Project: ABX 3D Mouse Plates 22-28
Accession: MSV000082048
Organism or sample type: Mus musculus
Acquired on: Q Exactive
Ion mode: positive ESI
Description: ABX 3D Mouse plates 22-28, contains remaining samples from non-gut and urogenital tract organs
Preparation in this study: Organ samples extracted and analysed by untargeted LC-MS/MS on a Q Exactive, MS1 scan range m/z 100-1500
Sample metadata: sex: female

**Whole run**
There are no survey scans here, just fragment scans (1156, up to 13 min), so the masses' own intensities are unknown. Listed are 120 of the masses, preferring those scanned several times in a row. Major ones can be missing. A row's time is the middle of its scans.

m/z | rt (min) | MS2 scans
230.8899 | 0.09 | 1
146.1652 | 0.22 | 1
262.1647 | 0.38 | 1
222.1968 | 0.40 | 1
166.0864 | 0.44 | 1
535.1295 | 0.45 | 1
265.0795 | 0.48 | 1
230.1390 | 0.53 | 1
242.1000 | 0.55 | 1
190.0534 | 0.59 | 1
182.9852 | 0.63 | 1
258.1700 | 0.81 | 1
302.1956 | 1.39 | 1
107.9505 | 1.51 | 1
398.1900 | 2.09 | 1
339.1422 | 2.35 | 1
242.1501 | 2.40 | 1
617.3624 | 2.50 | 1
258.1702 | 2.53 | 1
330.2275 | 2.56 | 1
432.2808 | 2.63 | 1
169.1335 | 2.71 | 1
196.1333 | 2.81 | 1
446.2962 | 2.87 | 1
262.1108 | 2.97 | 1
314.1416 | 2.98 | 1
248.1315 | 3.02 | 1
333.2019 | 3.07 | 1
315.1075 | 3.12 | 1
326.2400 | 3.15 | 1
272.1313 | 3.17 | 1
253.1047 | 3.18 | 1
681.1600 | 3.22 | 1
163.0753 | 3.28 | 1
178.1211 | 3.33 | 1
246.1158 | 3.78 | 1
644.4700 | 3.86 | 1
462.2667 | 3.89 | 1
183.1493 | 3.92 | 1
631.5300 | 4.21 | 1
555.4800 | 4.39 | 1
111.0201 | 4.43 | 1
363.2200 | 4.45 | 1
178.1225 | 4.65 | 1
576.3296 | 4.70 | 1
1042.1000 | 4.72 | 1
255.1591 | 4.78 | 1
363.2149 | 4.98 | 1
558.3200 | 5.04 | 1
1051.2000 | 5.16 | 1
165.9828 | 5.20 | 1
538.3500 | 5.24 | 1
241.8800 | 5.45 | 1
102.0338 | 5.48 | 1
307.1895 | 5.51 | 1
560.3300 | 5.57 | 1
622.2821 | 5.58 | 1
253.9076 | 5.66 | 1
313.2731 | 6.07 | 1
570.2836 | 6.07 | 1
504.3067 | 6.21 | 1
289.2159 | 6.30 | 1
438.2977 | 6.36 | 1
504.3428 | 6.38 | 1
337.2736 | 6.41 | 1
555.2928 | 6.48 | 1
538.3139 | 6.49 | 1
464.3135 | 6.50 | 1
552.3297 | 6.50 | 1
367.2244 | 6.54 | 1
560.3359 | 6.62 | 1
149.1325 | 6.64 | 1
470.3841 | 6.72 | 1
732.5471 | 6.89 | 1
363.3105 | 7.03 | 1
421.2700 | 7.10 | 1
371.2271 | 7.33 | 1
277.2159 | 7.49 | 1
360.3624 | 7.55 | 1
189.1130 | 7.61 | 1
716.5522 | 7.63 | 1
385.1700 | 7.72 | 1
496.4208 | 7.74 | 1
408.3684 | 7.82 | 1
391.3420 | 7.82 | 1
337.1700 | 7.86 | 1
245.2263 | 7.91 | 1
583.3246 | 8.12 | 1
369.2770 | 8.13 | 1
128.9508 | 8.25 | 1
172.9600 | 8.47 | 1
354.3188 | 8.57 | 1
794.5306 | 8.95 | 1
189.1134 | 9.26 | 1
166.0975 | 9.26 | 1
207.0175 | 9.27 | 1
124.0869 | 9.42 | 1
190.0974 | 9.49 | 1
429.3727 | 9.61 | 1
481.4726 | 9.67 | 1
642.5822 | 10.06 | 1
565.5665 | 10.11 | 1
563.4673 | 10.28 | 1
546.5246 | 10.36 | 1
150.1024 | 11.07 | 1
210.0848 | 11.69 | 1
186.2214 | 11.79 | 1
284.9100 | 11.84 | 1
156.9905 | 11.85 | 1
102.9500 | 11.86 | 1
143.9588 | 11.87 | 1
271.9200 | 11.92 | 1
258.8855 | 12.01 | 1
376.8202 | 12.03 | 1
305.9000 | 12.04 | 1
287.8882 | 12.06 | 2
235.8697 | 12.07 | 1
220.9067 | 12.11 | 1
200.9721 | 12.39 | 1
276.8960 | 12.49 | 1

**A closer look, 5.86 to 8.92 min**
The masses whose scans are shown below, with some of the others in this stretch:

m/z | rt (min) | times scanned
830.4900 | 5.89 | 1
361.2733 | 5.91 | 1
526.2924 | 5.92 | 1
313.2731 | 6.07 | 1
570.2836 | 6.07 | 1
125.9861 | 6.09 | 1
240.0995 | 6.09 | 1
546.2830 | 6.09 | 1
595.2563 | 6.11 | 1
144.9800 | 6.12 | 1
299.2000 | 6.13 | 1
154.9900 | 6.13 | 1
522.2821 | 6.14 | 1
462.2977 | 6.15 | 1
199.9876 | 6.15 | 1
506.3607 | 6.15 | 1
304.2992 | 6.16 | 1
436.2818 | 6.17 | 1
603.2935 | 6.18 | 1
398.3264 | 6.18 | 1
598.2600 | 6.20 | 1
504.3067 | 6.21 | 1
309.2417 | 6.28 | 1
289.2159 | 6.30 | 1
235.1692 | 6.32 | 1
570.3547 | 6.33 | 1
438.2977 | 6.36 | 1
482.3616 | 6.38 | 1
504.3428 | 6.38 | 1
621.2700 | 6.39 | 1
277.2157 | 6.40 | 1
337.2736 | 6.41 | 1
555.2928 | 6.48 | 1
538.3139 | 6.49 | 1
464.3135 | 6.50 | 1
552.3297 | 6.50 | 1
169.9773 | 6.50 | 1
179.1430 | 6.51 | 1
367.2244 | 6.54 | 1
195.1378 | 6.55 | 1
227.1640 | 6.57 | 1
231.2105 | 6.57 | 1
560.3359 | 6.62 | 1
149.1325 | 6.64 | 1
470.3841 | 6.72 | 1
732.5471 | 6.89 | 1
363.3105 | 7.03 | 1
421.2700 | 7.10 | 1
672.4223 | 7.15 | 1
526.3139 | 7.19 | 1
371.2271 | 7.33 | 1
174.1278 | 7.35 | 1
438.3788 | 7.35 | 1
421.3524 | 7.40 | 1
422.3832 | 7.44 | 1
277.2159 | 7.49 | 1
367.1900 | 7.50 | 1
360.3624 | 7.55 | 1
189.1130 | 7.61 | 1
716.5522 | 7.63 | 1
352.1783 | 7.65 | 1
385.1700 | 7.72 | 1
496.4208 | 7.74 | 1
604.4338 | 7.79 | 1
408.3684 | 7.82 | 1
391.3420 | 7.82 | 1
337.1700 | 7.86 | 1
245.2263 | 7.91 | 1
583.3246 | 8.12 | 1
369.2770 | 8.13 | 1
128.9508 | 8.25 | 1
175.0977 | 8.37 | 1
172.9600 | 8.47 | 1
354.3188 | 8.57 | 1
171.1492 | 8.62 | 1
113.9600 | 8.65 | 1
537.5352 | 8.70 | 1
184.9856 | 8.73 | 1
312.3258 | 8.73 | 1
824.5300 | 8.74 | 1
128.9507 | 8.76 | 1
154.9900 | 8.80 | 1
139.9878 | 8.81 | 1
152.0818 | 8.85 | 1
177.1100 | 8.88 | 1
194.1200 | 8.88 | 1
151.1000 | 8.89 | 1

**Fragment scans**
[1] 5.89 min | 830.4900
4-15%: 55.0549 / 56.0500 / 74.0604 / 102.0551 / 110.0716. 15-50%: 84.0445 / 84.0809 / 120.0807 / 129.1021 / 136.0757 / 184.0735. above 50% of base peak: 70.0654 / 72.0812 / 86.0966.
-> Low-mass fragments fit 136.0757 C8H10NO+, 129.1021 C6H13N2O+, 120.0807 C8H10N+, 110.0716 C5H8N3+, 102.0551 C4H8NO2+, 86.0966 C5H12N+, 84.0809 C5H10N+, 84.0445 C4H6NO+, 74.0604 C3H8NO+, 72.0812 C4H10N+, 70.0654 C4H8N+, 56.0500 C3H6N+, 55.0549 C4H7+. Commonly read as 136.0757 (tyrosine immonium), 120.0807 (phenylalanine immonium), 84.0809 (lysine or pipecolate immonium), though other structures fit. No confident formula. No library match.

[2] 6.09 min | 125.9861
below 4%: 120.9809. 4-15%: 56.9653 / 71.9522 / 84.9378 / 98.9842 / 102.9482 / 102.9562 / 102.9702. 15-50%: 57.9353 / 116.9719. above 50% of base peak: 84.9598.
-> Likely inorganic or metal-containing ion.

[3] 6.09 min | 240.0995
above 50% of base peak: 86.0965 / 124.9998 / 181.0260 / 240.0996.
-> Tentatively C[N+](C)(C)CCOP(=O)(O)OCCC=O or a related isomer (C8H19NO5P, [M]+). Likely class: Organic phosphoric acids and derivatives.
Peak assignments:
  86.0965: C5H12N+
  124.9998: C2H6O4P+
  181.0260: C5H10O5P+ (loss of C3H9N)
  240.0996: C8H19NO5P+ (precursor)

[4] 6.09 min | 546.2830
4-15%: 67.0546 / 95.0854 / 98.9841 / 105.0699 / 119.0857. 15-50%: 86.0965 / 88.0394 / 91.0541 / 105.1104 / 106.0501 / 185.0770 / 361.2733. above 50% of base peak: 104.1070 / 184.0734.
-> Tentative composition C24H46NNaO9P+. Another ion of the same compound would help confirm this.
Peak assignments:
  67.0546: C5H7+
  86.0965: C5H12N+
  88.0394: C3H6NO2+
  91.0541: C7H7+
  95.0854: C7H11+
  104.1070: C5H14NO+
  105.0699: C8H9+
  106.0501: C3H8NO3+
  119.0857: C9H11+
  361.2733: C23H37O3+

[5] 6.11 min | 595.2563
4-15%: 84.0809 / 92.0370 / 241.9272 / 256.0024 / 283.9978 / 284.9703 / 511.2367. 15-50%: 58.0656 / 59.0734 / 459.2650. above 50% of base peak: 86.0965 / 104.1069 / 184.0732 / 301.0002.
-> Low-mass fragments fit 104.1069 C5H14NO+, 86.0965 C5H12N+, 84.0809 C5H10N+, 58.0656 C3H8N+. Commonly read as 104.1069 (choline), though other structures fit. No confident formula. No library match.

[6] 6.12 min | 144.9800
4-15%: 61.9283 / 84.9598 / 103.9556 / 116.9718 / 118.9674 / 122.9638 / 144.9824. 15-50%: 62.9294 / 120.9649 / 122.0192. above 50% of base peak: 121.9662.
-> Likely inorganic or metal-containing ion.

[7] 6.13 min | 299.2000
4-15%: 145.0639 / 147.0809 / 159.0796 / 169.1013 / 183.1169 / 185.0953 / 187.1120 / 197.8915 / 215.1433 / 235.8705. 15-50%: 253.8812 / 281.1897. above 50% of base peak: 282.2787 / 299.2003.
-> Tentative composition C20H27O2+.
Peak assignments:
  145.0639: C10H9O+
  147.0809: C10H11O+
  159.0796: C11H11O+
  169.1013: C13H13+
  183.1169: C14H15+
  185.0953: C13H13O+
  187.1120: C13H15O+
  215.1433: C15H19O+ (loss of C5H8O)
  281.1897: C20H25O+ (loss of H2O)
  299.2003: C20H27O2+ (precursor)
Candidates for C20H26O2 [M+H]+, with the chance of each:
  0.08 C=C1CC2(CC)C(=O)CCC2C2CCC3=CC(=O)CCC3C12
  0.06 C=C1CC23CCC4C(C)(C)CCC(=O)C4(C)C2=CC(=O)C1C3
  0.06 CC1=CC23CCC4C(C)(C)CCC(=O)C4(C)C2=CC(=O)C1C3
  0.80 not listed

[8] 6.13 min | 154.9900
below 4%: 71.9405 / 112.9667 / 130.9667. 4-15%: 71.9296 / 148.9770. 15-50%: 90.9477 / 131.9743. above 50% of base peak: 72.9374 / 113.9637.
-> Likely inorganic or metal-containing ion.

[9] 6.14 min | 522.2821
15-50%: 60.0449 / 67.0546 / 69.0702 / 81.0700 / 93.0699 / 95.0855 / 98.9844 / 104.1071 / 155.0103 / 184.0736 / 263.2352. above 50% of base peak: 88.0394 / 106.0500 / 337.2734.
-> A weak lead: LPS 18:2, C24H44NO9P, [M+H]+.
Peak assignments:
  60.0449: C2H6NO+
  67.0546: C5H7+
  69.0702: C5H9+
  81.0700: C6H9+
  88.0394: C3H6NO2+
  93.0699: C7H9+
  95.0855: C7H11+
  98.9844: H4O4P+
  104.1071: C5H14NO+
  106.0500: C3H8NO3+
  155.0103: C3H8O5P+
  184.0736: C5H15NO4P+
  337.2734: C21H37O3+

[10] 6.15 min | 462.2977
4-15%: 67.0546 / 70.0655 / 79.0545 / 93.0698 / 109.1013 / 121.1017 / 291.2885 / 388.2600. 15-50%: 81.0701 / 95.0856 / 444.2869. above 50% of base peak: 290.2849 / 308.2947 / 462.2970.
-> Likely the lipid LPE O-18:3 (C23H44NO6P, [M+H]+).
Peak assignments:
  67.0546: C5H7+
  70.0655: C4H8N+
  79.0545: C6H7+
  81.0701: C6H9+
  93.0698: C7H9+
  95.0856: C7H11+
  109.1013: C8H13+
  121.1017: C9H13+
  290.2849: C20H36N+
  308.2947: C20H38NO+
  388.2600: C20H39NO4P+ (loss of C3H6O2)
  444.2869: C23H43NO5P+ (loss of H2O)
  462.2970: C23H45NO6P+ (precursor)

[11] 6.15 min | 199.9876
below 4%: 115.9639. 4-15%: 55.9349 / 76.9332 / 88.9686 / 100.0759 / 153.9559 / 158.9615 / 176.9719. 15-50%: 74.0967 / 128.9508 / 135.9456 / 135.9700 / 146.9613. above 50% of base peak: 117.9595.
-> Likely inorganic or metal-containing ion.

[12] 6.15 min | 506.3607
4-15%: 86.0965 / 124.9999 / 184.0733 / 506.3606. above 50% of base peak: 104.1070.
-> Likely the lipid LPC O-18:2 (C26H52NO6P, [M+H]+).
Peak assignments:
  86.0965: C5H12N+
  104.1070: C5H14NO+
  124.9999: C2H6O4P+
  184.0733: C5H15NO4P+
  506.3606: C26H53NO6P+ (precursor)

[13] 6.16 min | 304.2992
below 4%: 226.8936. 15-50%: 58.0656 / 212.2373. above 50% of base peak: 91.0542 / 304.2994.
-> [M]+ of C21H38N; probably Benzododecinium, CCCCCCCCCCCC[N+](C)(C)Cc1ccccc1 or a near isomer. Likely class: Benzene and substituted derivatives.
Peak assignments:
  58.0656: C3H8N+
  91.0542: C7H7+
  212.2373: C14H30N+ (loss of C7H8)
  304.2994: C21H38N+ (precursor)

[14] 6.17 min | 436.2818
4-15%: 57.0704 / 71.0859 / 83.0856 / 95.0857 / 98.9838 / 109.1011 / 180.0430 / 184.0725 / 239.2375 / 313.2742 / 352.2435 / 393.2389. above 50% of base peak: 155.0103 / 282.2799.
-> Likely the lipid LPE 16:0 (C21H44NO7P, [M+H-H2O]+).
Peak assignments:
  57.0704: C4H9+
  71.0859: C5H11+
  83.0856: C6H11+
  95.0857: C7H11+
  98.9838: H4O4P+
  109.1011: C8H13+
  155.0103: C3H8O5P+
  180.0430: C5H11NO4P+
  184.0725: C5H15NO4P+
  239.2375: C16H31O+
  282.2799: C18H36NO+
  313.2742: C19H37O3+
  393.2389: C19H38O6P+ (loss of C2H5N)

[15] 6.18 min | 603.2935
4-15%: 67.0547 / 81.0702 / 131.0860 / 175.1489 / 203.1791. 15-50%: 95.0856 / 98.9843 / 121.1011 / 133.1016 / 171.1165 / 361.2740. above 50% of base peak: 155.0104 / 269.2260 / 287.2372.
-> Tentative composition C29H48O11P+.
Peak assignments:
  67.0547: C5H7+
  81.0702: C6H9+
  95.0856: C7H11+
  98.9843: H4O4P+
  121.1011: C9H13+
  131.0860: C10H11+
  133.1016: C10H13+
  155.0104: C3H8O5P+
  171.1165: C13H15+
  175.1489: C13H19+
  203.1791: C15H23+
  269.2260: C20H29+
  287.2372: C20H31O+
  361.2740: C23H37O3+

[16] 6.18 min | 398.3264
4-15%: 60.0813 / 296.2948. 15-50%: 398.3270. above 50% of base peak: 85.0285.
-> Level 3: CAR 16:1 | C23H43NO4 | [M+H]+.
Peak assignments:
  60.0813: C3H10N+
  85.0285: C4H5O2+
  296.2948: C19H38NO+
  398.3270: C23H44NO4+ (precursor)

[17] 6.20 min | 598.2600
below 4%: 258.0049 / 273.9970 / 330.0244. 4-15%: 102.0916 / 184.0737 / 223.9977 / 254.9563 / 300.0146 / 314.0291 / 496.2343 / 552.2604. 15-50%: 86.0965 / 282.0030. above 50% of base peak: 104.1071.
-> Low-mass fragments fit 104.1071 C5H14NO+, 102.0916 C5H12NO+, 86.0965 C5H12N+. Commonly read as 104.1071 (choline), though other structures fit. No confident formula. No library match.

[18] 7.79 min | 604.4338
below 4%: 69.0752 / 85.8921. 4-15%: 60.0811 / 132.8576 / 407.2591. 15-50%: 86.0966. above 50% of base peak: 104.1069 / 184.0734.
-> Fragments are those of a lysophosphatidylcholine. Mass fits LPC 24:2, C32H62NO7P, as [M+H]+. The chain is known only by its carbons and double bonds.
Peak assignments:
  60.0811: C3H10N+
  86.0966: C5H12N+
  104.1069: C5H14NO+
  184.0734: C5H15NO4P+

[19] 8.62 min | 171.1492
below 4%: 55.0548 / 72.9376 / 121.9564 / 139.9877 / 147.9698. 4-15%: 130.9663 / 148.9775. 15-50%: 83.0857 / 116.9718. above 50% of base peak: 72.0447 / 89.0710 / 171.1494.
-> [M+H]+ of C9H18N2O; best candidate, uncertain: 3-Cyclohexyl-1,1-dimethylurea, CN(C)C(=O)NC1CCCCC1.
Peak assignments:
  72.0447: C3H6NO+ (loss of C6H13N)
  83.0857: C6H11+ (loss of C3H8N2O)
  89.0710: C3H9N2O+ (loss of C6H10)
  171.1494: C9H19N2O+ (precursor)
Candidates for C9H18N2O [M+H]+, with the chance of each:
  0.58 3-Cyclohexyl-1,1-dimethylurea, CN(C)C(=O)NC1CCCCC1
  0.42 not listed

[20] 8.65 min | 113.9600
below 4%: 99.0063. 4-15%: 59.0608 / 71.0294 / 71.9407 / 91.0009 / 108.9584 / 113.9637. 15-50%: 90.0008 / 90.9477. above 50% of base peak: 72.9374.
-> Likely inorganic or metal-containing ion.

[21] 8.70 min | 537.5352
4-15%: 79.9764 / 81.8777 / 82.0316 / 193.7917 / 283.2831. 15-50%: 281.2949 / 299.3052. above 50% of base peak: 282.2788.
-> Tentatively N-[2-(hexadecanoylamino)ethyl]hexadecanamide, CCCCCCCCCCCCCCCC(=O)NCCNC(=O)CCCCCCCCCCCCCCC or a related isomer (C34H68N2O2, [M+H]+). Likely class: Fatty Acyls.
Peak assignments:
  281.2949: C18H37N2+
  282.2788: C18H36NO+
  299.3052: C18H39N2O+

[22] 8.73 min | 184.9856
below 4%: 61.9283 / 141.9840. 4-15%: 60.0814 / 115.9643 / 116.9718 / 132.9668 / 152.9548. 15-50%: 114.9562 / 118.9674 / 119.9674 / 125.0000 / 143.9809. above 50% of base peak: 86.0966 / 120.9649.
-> Likely inorganic or metal-containing ion.

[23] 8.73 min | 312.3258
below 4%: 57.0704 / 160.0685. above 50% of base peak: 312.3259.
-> The ion is C20H42NO+. This scan alone may not settle the call.
Peak assignments:
  57.0704: C4H9+
  312.3259: C20H42NO+ (precursor)

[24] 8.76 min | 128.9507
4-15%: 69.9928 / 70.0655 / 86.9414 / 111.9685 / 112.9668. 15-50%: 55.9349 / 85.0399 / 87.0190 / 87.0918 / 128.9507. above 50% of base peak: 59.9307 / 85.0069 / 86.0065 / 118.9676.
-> Likely inorganic or metal-containing ion.

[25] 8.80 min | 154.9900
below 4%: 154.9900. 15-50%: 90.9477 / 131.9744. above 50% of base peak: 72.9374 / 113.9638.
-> Likely inorganic or metal-containing ion.

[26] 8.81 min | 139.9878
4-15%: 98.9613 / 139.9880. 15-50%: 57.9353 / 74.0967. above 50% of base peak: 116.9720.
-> Probably not a sample metabolite as such: nickel adduct ion, NiC4H6N2+.

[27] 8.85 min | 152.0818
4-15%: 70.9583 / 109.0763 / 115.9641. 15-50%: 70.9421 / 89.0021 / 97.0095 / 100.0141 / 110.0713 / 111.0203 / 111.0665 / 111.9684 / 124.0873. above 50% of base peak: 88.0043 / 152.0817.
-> Tentative composition C7H10N3O+.

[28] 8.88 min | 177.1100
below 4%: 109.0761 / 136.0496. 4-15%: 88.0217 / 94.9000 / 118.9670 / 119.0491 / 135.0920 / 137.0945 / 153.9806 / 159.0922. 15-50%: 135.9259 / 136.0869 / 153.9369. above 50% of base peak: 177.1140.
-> Low-mass fragments fit 109.0761 C6H9N2+. No confident formula. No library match.

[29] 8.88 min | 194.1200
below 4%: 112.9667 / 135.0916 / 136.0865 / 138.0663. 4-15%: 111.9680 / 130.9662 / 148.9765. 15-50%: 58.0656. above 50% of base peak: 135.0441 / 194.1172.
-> Ion C11H16NO2+, likely [M+H]+ of C11H15NO2; structure open.
Peak assignments:
  58.0656: C3H8N+
  135.0441: C8H7O2+ (loss of C3H9N)
  194.1172: C11H16NO2+ (precursor)
Candidates for C11H15NO2 [M+H]+, with the chance of each:
  0.35 Butyl 4-aminobenzoate, CCCCOC(=O)c1ccc(N)cc1
  0.04 pentyl pyridine-4-carboxylate, CCCCCOC(=O)c1ccncc1
  0.61 not listed

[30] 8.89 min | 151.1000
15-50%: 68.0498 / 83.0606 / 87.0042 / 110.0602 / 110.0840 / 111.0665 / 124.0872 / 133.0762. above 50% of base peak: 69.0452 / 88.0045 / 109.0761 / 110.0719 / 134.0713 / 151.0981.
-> Tentative composition C7H11N4+.
Peak assignments:
  68.0498: C4H6N+ (loss of C3H5N3)
  69.0452: C3H5N2+ (loss of C4H6N2)
  83.0606: C4H7N2+ (loss of C3H4N2)
  109.0761: C6H9N2+ (loss of CH2N2)
  110.0719: C5H8N3+ (loss of C2H3N)
  111.0665: C4H7N4+ (loss of C3H4)
  124.0872: C6H10N3+ (loss of HCN)
  134.0713: C7H8N3+ (loss of NH3)
  151.0981: C7H11N4+ (precursor)

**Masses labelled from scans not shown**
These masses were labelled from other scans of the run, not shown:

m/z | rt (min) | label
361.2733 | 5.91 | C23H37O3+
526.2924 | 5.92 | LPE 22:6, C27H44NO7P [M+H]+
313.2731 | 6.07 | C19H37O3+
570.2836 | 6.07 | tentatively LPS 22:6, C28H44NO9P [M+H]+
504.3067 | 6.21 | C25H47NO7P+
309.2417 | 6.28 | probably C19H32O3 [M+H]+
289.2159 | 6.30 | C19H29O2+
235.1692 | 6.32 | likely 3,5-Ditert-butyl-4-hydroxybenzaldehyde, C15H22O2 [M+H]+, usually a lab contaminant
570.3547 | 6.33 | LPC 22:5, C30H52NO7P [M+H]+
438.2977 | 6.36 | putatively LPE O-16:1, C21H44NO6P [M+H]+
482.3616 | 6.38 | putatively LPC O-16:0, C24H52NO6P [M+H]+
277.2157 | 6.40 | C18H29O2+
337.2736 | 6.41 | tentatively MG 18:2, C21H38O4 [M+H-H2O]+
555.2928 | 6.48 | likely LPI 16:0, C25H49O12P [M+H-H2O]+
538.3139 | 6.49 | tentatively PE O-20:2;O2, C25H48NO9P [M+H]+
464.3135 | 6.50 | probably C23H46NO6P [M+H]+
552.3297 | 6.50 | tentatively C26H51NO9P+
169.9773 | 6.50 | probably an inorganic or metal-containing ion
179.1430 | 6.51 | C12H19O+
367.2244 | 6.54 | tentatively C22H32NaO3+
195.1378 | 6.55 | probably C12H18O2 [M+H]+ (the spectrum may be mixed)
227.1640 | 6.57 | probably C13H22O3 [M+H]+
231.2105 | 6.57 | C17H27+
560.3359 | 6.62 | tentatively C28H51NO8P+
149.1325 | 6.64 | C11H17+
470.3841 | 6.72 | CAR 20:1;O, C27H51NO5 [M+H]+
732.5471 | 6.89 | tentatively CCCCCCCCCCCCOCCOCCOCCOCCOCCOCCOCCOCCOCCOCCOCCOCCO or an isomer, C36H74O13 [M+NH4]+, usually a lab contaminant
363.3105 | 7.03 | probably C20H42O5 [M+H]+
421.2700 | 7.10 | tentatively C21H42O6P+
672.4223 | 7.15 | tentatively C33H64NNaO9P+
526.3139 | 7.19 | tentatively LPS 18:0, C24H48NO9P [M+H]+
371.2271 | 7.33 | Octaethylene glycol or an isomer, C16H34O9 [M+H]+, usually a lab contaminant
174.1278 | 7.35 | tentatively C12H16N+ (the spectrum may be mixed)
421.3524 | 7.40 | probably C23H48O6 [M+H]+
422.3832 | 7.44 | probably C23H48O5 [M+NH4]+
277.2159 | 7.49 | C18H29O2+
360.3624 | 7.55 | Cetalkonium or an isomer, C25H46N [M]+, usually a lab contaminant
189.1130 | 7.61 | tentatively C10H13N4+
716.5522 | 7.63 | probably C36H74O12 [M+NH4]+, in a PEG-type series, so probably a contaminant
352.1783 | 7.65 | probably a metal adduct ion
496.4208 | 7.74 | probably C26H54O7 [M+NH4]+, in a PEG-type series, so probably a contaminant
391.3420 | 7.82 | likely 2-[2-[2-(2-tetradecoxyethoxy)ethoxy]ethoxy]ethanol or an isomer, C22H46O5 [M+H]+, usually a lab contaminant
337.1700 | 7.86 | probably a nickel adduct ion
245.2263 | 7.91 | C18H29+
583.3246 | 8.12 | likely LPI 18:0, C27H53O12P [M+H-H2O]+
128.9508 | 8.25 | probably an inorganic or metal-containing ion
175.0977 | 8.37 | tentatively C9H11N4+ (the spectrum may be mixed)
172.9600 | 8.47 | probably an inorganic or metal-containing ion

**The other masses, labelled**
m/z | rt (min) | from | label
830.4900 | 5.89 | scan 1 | unassigned
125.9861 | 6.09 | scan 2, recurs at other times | probably an inorganic or metal-containing ion (perhaps background, or a peak's tail)
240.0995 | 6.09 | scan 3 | tentatively C[N+](C)(C)CCOP(=O)(O)OCCC=O or an isomer, C8H19NO5P [M]+
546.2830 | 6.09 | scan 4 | tentatively C24H46NNaO9P+
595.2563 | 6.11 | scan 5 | unassigned
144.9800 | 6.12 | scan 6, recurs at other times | probably an inorganic or metal-containing ion (perhaps background, or a peak's tail)
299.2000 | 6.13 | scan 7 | tentatively C20H27O2+
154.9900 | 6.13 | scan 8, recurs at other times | probably an inorganic or metal-containing ion (perhaps background, or a peak's tail)
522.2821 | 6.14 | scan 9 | tentatively LPS 18:2, C24H44NO9P [M+H]+
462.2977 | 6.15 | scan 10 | likely LPE O-18:3, C23H44NO6P [M+H]+
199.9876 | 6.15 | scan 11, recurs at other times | probably an inorganic or metal-containing ion (perhaps background, or a peak's tail)
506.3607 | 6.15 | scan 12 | likely LPC O-18:2, C26H52NO6P [M+H]+
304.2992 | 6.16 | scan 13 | likely Benzododecinium or an isomer, C21H38N [M]+, usually a lab contaminant
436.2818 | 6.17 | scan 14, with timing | likely LPE 16:0, C21H44NO7P [M+H-H2O]+, though it may just be [M+K]+ of the molecule that gives 398.3264 (CAR 16:1)
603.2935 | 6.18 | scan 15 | tentatively C29H48O11P+
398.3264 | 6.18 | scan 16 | CAR 16:1, C23H43NO4 [M+H]+
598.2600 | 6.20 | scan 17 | unassigned
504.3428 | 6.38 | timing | probably [M+Na]+ of the molecule that gives 482.3616 (putatively LPC O-16:0)
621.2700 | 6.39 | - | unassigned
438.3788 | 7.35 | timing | probably [M+NH4]+ of the molecule that gives 421.3524 (C23H48O6)
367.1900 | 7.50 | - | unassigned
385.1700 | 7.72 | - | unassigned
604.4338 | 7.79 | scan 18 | LPC 24:2, C32H62NO7P [M+H]+
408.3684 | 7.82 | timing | probably [M+NH4]+ of the molecule that gives 391.3420 (C22H46O5), usually a lab contaminant
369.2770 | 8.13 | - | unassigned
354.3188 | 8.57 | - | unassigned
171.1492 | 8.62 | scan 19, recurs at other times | tentatively 3-Cyclohexyl-1,1-dimethylurea, C9H18N2O [M+H]+ (perhaps background, or a peak's tail)
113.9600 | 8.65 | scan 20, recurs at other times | probably an inorganic or metal-containing ion (perhaps background, or a peak's tail)
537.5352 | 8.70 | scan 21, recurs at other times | tentatively N-[2-(hexadecanoylamino)ethyl]hexadecanamide or an isomer, C34H68N2O2 [M+H]+, usually a lab contaminant (perhaps background, or a peak's tail)
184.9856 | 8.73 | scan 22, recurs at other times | probably an inorganic or metal-containing ion (perhaps background, or a peak's tail)
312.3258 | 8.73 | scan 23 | probably C20H42NO+
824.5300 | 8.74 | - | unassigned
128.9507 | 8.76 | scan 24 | probably an inorganic or metal-containing ion
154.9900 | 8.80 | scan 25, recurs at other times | probably an inorganic or metal-containing ion (perhaps background, or a peak's tail)
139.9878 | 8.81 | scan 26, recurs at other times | probably a nickel adduct ion (perhaps background, or a peak's tail)
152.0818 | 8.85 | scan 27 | tentatively C7H10N3O+
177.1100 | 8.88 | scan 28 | unassigned
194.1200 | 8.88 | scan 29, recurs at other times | probably C11H15NO2 [M+H]+ (perhaps background, or a peak's tail)
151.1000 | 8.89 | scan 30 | tentatively C7H11N4+

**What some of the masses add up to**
- At 6.38 min, 2 masses probably come from one molecule, putatively LPC O-16:0 (C24H52NO6P): 482.3616 [M+H]+ and 504.3428 [M+Na]+.
- At 7.40 min, 2 masses probably come from one molecule, C23H48O6: 421.3524 [M+H]+ and 438.3788 [M+NH4]+.
- At 7.82 min, 2 masses probably come from one molecule, likely 2-[2-[2-(2-tetradecoxyethoxy)ethoxy]ethoxy]ethanol or an isomer (C22H46O5), usually a lab contaminant: 391.3420 [M+H]+ and 408.3684 [M+NH4]+.